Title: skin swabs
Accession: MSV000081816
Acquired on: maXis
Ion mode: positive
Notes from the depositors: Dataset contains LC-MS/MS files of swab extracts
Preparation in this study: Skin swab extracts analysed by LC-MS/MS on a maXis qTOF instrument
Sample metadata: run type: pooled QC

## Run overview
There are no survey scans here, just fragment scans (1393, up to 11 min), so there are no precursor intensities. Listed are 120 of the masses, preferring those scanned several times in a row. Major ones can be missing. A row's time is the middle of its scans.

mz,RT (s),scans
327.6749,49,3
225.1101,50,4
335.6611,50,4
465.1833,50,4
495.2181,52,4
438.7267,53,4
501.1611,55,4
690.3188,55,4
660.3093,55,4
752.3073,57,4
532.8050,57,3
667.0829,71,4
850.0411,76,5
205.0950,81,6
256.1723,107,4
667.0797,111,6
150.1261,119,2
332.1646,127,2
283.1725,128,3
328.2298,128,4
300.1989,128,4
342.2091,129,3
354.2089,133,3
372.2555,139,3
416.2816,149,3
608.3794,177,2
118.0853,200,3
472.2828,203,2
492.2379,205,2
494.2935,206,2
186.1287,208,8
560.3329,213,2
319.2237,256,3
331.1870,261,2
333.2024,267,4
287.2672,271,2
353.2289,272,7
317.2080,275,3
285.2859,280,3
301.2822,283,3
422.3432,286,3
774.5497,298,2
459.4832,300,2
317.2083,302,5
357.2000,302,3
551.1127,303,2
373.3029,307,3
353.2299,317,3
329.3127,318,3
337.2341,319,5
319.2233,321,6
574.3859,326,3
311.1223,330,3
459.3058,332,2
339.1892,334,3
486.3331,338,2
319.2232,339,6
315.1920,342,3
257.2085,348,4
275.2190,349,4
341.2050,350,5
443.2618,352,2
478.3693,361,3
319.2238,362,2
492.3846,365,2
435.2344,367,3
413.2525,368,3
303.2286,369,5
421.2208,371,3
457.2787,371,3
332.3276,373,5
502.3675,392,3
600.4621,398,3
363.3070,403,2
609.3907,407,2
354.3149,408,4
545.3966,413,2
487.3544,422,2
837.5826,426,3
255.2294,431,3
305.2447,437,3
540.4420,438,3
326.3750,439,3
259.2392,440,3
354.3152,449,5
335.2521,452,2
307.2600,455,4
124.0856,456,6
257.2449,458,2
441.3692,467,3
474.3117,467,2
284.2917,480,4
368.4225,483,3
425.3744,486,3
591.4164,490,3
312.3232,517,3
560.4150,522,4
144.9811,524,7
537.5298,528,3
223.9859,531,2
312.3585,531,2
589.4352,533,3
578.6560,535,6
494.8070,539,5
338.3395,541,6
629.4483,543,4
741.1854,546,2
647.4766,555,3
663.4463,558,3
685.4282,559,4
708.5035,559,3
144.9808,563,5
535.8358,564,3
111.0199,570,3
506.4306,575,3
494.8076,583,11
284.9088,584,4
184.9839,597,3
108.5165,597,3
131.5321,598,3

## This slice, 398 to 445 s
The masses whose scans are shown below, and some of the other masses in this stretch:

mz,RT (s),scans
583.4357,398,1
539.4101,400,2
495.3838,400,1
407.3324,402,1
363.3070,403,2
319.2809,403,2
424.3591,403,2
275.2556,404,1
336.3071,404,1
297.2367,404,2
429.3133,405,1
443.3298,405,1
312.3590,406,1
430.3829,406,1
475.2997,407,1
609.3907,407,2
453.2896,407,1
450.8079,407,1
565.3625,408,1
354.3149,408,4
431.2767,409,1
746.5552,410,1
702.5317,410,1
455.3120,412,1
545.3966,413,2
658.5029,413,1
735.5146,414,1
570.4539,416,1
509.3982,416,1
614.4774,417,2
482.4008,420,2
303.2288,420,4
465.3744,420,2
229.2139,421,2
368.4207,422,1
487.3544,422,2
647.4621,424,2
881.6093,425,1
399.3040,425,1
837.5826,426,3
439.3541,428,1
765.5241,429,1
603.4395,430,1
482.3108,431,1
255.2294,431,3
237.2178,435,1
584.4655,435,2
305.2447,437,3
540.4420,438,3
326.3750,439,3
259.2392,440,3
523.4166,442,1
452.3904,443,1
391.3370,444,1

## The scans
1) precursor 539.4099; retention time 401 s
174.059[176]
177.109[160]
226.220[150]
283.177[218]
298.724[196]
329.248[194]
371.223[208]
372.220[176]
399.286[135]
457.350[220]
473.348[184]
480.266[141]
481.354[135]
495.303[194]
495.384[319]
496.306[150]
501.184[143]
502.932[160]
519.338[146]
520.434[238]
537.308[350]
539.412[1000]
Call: Best ion formula, uncertain: C28H59O9+. This scan alone may not settle the call. Much of the strong signal is not assigned to this ion.

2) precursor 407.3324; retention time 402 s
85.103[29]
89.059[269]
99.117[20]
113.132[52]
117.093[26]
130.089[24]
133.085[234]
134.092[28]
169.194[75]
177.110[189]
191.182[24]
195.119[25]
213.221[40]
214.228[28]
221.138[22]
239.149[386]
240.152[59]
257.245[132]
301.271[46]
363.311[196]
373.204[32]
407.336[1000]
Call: [M+H]+ of C22H46O6; a weak lead is Laureth-5, CCCCCCCCCCCCOCCOCCOCCOCCOCCO or something close to it. Class: Organooxygen compounds.
Peaks: 99.117: C7H15+; 113.132: C8H17+; 169.194: C12H25+; 213.221: C14H29O+; 239.149: C10H23O6+; 257.245: C16H33O2+; 301.271: C18H37O3+; 363.311: C20H43O5+ loss of C2H4O; 407.336: C22H47O6+ (precursor)
Structure candidates for C22H46O6 [M+H]+, most likely first: Laureth-5, CCCCCCCCCCCCOCCOCCOCCOCCOCCO 0.39; CCCCCCCCC(C)CCOCCOCCOCCOCCOCCO 0.03; other 0.58

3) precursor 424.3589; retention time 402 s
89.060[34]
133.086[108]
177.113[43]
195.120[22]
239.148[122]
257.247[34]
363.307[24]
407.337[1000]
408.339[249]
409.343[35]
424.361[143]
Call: Appears at about the same time as scan 2, and together they fit one molecule, C22H46O6, as [M+H]+ there and [M+NH4]+ here. Likely Laureth-5, CCCCCCCCCCCCOCCOCCOCCOCCOCCO or a close isomer (C22H46O6, [M+NH4]+). Class: Organooxygen compounds.
Peaks: 239.148: C10H23O6+; 407.337: C22H47O6+ loss of NH3; 424.361: C22H50NO6+ (precursor)

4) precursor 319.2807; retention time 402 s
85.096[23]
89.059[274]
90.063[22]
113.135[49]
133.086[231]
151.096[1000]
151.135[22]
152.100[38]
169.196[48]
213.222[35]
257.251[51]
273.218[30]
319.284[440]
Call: [M+H]+ of C18H38O4; a weak lead is Triethylene Glycol Monododecyl Ether, CCCCCCCCCCCCOCCOCCOCCO or something close to it. Class: Organooxygen compounds.
Peaks: 151.096: C6H15O4+; 169.196: C12H25+; 319.284: C18H39O4+ (precursor)

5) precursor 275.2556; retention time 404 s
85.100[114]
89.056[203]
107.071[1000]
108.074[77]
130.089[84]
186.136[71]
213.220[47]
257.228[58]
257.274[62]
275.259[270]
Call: Best ion formula, uncertain: C16H35O3+. This scan alone may not settle the call.
Peaks: 85.100: C6H13+; 107.071: C4H11O3+; 213.220: C14H29O+ loss of C2H6O2; 275.259: C16H35O3+ (precursor)
Structure candidates for C16H34O3 [M+H]+, most likely first: 2-(2-dodecoxyethoxy)ethanol, CCCCCCCCCCCCOCCOCCO 0.21; other 0.79

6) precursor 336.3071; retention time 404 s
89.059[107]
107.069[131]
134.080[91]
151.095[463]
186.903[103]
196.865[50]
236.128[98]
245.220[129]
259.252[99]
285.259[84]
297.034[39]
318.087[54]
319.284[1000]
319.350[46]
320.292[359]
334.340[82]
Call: Elutes with scan 4, and the two masses fit one molecule, C18H38O4, as [M+H]+ there and [M+NH4]+ here. Likely Triethylene Glycol Monododecyl Ether, CCCCCCCCCCCCOCCOCCOCCO or a close isomer (C18H38O4, [M+NH4]+). Class: Organooxygen compounds. This scan alone may not settle the call.
Peaks: 107.069: C4H11O3+; 151.095: C6H15O4+; 319.284: C18H39O4+ loss of NH3

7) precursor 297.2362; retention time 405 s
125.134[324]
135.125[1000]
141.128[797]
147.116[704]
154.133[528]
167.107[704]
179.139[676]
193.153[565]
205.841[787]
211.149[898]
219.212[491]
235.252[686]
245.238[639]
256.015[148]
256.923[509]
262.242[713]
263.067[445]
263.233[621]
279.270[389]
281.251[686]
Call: Best ion formula, uncertain: C16H34NaO3+. This ion alone may not settle the call.

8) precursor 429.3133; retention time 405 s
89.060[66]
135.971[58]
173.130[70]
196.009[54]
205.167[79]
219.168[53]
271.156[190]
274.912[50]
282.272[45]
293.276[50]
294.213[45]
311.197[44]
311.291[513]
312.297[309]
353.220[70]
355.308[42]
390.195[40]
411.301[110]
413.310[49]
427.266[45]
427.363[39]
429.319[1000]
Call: Comes out with scan 3, and together they fit one molecule, C22H46O6, as [M+NH4]+ there and [M+Na]+ here. That would make the ion C22H46NaO6+.

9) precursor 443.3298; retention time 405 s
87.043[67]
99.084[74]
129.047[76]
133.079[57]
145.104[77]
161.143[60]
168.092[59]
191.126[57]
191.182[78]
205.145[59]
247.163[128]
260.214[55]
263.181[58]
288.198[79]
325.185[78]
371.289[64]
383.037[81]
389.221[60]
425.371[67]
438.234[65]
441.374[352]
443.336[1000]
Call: Best ion formula, uncertain: C23H48NaO6+. This ion alone may not settle the call.

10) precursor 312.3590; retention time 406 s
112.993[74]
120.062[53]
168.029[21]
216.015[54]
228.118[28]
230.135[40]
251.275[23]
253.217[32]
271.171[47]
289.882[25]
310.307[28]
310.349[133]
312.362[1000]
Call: Best ion formula, uncertain: C21H46N+. This scan alone may not settle the call.

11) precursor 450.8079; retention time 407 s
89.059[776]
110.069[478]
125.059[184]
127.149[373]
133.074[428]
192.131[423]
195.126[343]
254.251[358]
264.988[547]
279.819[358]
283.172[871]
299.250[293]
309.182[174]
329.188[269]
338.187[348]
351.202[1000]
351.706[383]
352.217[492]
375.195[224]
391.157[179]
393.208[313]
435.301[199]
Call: Fragments with one fitting formula: 127.149 C9H19+, 89.059 C4H9O2+. Formula: undetermined. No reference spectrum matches.

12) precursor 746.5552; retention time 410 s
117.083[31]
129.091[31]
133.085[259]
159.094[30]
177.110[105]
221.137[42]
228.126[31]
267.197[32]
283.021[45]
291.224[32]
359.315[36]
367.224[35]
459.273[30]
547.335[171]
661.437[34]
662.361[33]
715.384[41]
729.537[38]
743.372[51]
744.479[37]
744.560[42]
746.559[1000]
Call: Best ion formula, uncertain: C37H80NO13+. This scan alone may not settle the call.
Peaks: 129.091: C7H13O2+; 133.085: C6H13O3+; 177.110: C8H17O4+; 221.137: C10H21O5+; 267.197: C16H27O3+; 359.315: C21H43O4+; 367.224: C24H31O3+; 547.335: C24H51O13+; 729.537: C37H77O13+ loss of NH3; 746.559: C37H80NO13+ (precursor)
Structure candidates for C37H76O13 [M+NH4]+, most likely first: CCCCCCCCCCCCCOCCOCCOCCOCCOCCOCCOCCOCCOCCOCCOCCOCCO 0.23; CC(C)CCCCCCCCCCOCCOCCOCCOCCOCCOCCOCCOCCOCCOCCOCCOCCO 0.05; other 0.72

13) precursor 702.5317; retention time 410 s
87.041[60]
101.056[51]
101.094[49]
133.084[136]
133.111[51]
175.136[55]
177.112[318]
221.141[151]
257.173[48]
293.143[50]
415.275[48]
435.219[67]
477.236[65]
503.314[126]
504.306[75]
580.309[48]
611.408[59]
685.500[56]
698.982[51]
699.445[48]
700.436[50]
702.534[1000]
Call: Best ion formula, uncertain: C35H76NO12+. This scan alone may not settle the call.

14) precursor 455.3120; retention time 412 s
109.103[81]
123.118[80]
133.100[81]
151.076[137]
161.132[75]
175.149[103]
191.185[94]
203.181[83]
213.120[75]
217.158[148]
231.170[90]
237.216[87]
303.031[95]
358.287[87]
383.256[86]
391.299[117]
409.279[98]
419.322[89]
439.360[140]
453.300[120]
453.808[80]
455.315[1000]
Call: Best ion formula, uncertain: C29H43O4+. This scan alone may not settle the call.

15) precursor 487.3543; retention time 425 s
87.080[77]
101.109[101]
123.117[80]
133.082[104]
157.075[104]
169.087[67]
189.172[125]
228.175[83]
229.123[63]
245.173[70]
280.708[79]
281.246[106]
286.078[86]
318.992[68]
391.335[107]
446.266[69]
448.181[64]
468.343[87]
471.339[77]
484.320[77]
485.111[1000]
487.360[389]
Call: Best ion formula, uncertain: C25H52NaO7+. This ion alone may not settle the call.

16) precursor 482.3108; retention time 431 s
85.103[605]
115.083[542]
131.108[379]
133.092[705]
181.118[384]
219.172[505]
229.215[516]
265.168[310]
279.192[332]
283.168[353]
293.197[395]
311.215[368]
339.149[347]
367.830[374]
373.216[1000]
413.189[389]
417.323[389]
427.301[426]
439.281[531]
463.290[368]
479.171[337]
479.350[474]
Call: Fragments with one fitting formula: 131.108 C7H15O2+, 85.103 C6H13+. Formula: undetermined. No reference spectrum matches.

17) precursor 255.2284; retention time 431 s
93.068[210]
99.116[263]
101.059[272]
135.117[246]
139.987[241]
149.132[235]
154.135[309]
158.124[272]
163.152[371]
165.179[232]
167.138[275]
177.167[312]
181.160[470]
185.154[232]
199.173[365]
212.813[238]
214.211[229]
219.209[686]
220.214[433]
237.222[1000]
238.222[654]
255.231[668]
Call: Composition C16H31O2+; not identified further. This scan alone may not settle the call.

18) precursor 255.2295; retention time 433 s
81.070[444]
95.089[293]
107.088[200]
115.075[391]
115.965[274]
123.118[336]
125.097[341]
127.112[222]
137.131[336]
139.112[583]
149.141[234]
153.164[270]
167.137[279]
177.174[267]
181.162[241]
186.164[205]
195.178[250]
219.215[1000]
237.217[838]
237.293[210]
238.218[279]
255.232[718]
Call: Best ion formula, uncertain: C16H31O2+.

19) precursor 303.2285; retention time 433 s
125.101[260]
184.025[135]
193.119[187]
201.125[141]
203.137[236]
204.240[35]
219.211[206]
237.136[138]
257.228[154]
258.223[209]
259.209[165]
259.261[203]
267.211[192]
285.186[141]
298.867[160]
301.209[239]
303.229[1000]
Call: Best ion formula, uncertain: C20H31O2+. This scan alone may not settle the call. Much of the strong signal is not assigned to this ion.

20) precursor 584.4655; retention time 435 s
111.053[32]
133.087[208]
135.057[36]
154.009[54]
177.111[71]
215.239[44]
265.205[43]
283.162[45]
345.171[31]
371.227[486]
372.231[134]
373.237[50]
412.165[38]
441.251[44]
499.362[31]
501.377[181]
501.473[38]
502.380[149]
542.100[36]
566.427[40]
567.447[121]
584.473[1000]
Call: [M+NH4]+ of C30H62O9; a weak lead is CCCCCCCCCCCCCCOCCOCCOCCOCCOCCOCCOCCOCCO or something close to it. This scan alone may not settle the call.
Peaks: 133.087: C6H13O3+; 177.111: C8H17O4+; 371.227: C16H35O9+; 567.447: C30H63O9+ loss of NH3; 584.473: C30H66NO9+ (precursor)

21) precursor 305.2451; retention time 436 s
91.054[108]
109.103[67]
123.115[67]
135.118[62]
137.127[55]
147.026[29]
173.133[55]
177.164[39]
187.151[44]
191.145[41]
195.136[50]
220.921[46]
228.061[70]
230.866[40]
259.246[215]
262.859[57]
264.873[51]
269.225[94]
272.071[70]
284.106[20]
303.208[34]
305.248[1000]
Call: Composition C20H33O2+; not identified further. This scan alone may not settle the call.

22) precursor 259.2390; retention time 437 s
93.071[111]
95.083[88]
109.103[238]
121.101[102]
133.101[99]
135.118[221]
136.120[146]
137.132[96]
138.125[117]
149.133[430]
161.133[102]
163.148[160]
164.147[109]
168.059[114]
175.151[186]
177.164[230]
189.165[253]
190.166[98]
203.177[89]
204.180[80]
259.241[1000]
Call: Composition C19H31+; not identified further. This scan alone may not settle the call.
Peaks: 93.071: C7H9+; 109.103: C8H13+; 121.101: C9H13+; 133.101: C10H13+; 135.118: C10H15+; 137.132: C10H17+; 149.133: C11H17+; 161.133: C12H17+ loss of C7H14; 163.148: C12H19+ loss of C7H12; 177.164: C13H21+ loss of C6H10; 189.165: C14H21+ loss of C5H10; 259.241: C19H31+ (precursor)
Structure candidates, most likely first: 5alpha-Androstan-3beta-ol, CC12CCCC1C1CCC3CC(O)CCC3(C)C1CC2 as [M+H-H2O]+ 0.07; CCCC=CC=C(C)C=CC1=C(C)CCCC1(C)C as [M+H]+ 0.04; other 0.89

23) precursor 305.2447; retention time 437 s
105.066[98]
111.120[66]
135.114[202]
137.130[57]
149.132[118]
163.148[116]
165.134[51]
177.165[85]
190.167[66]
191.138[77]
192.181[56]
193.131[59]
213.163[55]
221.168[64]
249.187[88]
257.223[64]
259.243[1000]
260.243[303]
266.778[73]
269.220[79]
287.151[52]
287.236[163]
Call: Best ion formula, uncertain: C20H33O2+.
Peaks: 137.130: C10H17+; 149.132: C11H17+; 163.148: C12H19+; 177.165: C13H21+; 249.187: C16H25O2+ loss of C4H8; 259.243: C19H31+ loss of CH2O2; 287.236: C20H31O+ loss of H2O

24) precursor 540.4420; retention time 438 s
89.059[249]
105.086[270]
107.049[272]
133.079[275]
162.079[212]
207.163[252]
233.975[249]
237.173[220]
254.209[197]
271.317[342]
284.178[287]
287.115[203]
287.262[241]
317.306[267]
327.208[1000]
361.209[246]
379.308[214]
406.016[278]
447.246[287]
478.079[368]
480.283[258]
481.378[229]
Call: Best ion formula, uncertain: C28H62NO8+. This scan alone may not settle the call.

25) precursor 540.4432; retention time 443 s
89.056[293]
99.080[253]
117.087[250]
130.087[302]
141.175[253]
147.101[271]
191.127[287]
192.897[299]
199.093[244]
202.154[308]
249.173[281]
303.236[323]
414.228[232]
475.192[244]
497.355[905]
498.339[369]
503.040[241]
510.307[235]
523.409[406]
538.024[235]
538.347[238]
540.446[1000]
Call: Best ion formula, uncertain: C28H62NO8+. This scan alone may not settle the call. Much of the strong signal is not assigned to this ion.

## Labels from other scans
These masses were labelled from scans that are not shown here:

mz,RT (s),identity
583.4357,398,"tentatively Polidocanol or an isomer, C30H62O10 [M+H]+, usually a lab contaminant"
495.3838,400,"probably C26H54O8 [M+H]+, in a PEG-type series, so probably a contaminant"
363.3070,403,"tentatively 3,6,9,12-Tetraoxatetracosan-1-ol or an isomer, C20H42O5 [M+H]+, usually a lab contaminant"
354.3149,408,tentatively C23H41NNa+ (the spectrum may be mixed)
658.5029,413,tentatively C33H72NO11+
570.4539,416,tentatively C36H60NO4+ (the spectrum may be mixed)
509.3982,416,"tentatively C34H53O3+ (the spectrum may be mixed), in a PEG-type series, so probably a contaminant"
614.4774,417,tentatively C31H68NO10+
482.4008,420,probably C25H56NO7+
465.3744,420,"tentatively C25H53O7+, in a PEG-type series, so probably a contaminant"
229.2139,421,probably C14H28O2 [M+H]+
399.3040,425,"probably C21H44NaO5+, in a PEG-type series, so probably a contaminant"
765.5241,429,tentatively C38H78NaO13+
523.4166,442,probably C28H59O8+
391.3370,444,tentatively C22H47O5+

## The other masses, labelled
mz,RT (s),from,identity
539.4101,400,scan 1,"tentatively C28H59O9+ (the spectrum may be mixed), in a PEG-type series, so probably a contaminant"
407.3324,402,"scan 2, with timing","probably [M+H]+ of the molecule that gives 424.3591 (likely Laureth-5 or an isomer), usually a lab contaminant"
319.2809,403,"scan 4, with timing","probably [M+H]+ of the molecule that gives 336.3071 (likely Triethylene Glycol Monododecyl Ether or an isomer), usually a lab contaminant"
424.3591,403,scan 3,"likely Laureth-5 or an isomer, C22H46O6 [M+NH4]+, usually a lab contaminant"
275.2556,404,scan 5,tentatively C16H35O3+
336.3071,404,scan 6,"likely Triethylene Glycol Monododecyl Ether or an isomer, C18H38O4 [M+NH4]+, usually a lab contaminant"
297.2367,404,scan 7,tentatively C16H34NaO3+
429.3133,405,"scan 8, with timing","probably [M+Na]+ of the molecule that gives 424.3591 (likely Laureth-5 or an isomer), usually a lab contaminant"
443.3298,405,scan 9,"tentatively C23H48NaO6+, in a PEG-type series, so probably a contaminant"
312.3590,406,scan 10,tentatively C21H46N+
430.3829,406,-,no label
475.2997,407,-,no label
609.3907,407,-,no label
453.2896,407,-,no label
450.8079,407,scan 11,no label
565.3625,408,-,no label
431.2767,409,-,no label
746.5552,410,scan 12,tentatively C37H80NO13+
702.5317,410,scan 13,tentatively C35H76NO12+
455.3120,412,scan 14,tentatively C29H43O4+
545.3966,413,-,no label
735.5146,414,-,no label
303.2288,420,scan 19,tentatively C20H31O2+ (the spectrum may be mixed)
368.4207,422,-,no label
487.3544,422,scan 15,"tentatively C25H52NaO7+, in a PEG-type series, so probably a contaminant"
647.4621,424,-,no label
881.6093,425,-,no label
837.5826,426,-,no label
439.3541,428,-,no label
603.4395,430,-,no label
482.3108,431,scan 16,no label
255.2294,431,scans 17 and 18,probably C16H31O2+
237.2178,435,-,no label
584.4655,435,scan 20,"tentatively CCCCCCCCCCCCCCOCCOCCOCCOCCOCCOCCOCCOCCO or an isomer, C30H62O9 [M+NH4]+, usually a lab contaminant"
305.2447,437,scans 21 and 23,probably C20H33O2+
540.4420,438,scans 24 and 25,tentatively C28H62NO8+
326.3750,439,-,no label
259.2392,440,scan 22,probably C19H31+
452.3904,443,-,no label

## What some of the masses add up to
- At 403 s, 3 masses probably come from one molecule, likely Laureth-5 or an isomer (C22H46O6), usually a lab contaminant: 424.3591 [M+NH4]+, 407.3324 [M+H]+ and 429.3133 [M+Na]+.
- At 404 s, 2 masses probably come from one molecule, likely Triethylene Glycol Monododecyl Ether or an isomer (C18H38O4), usually a lab contaminant: 336.3071 [M+NH4]+ and 319.2809 [M+H]+.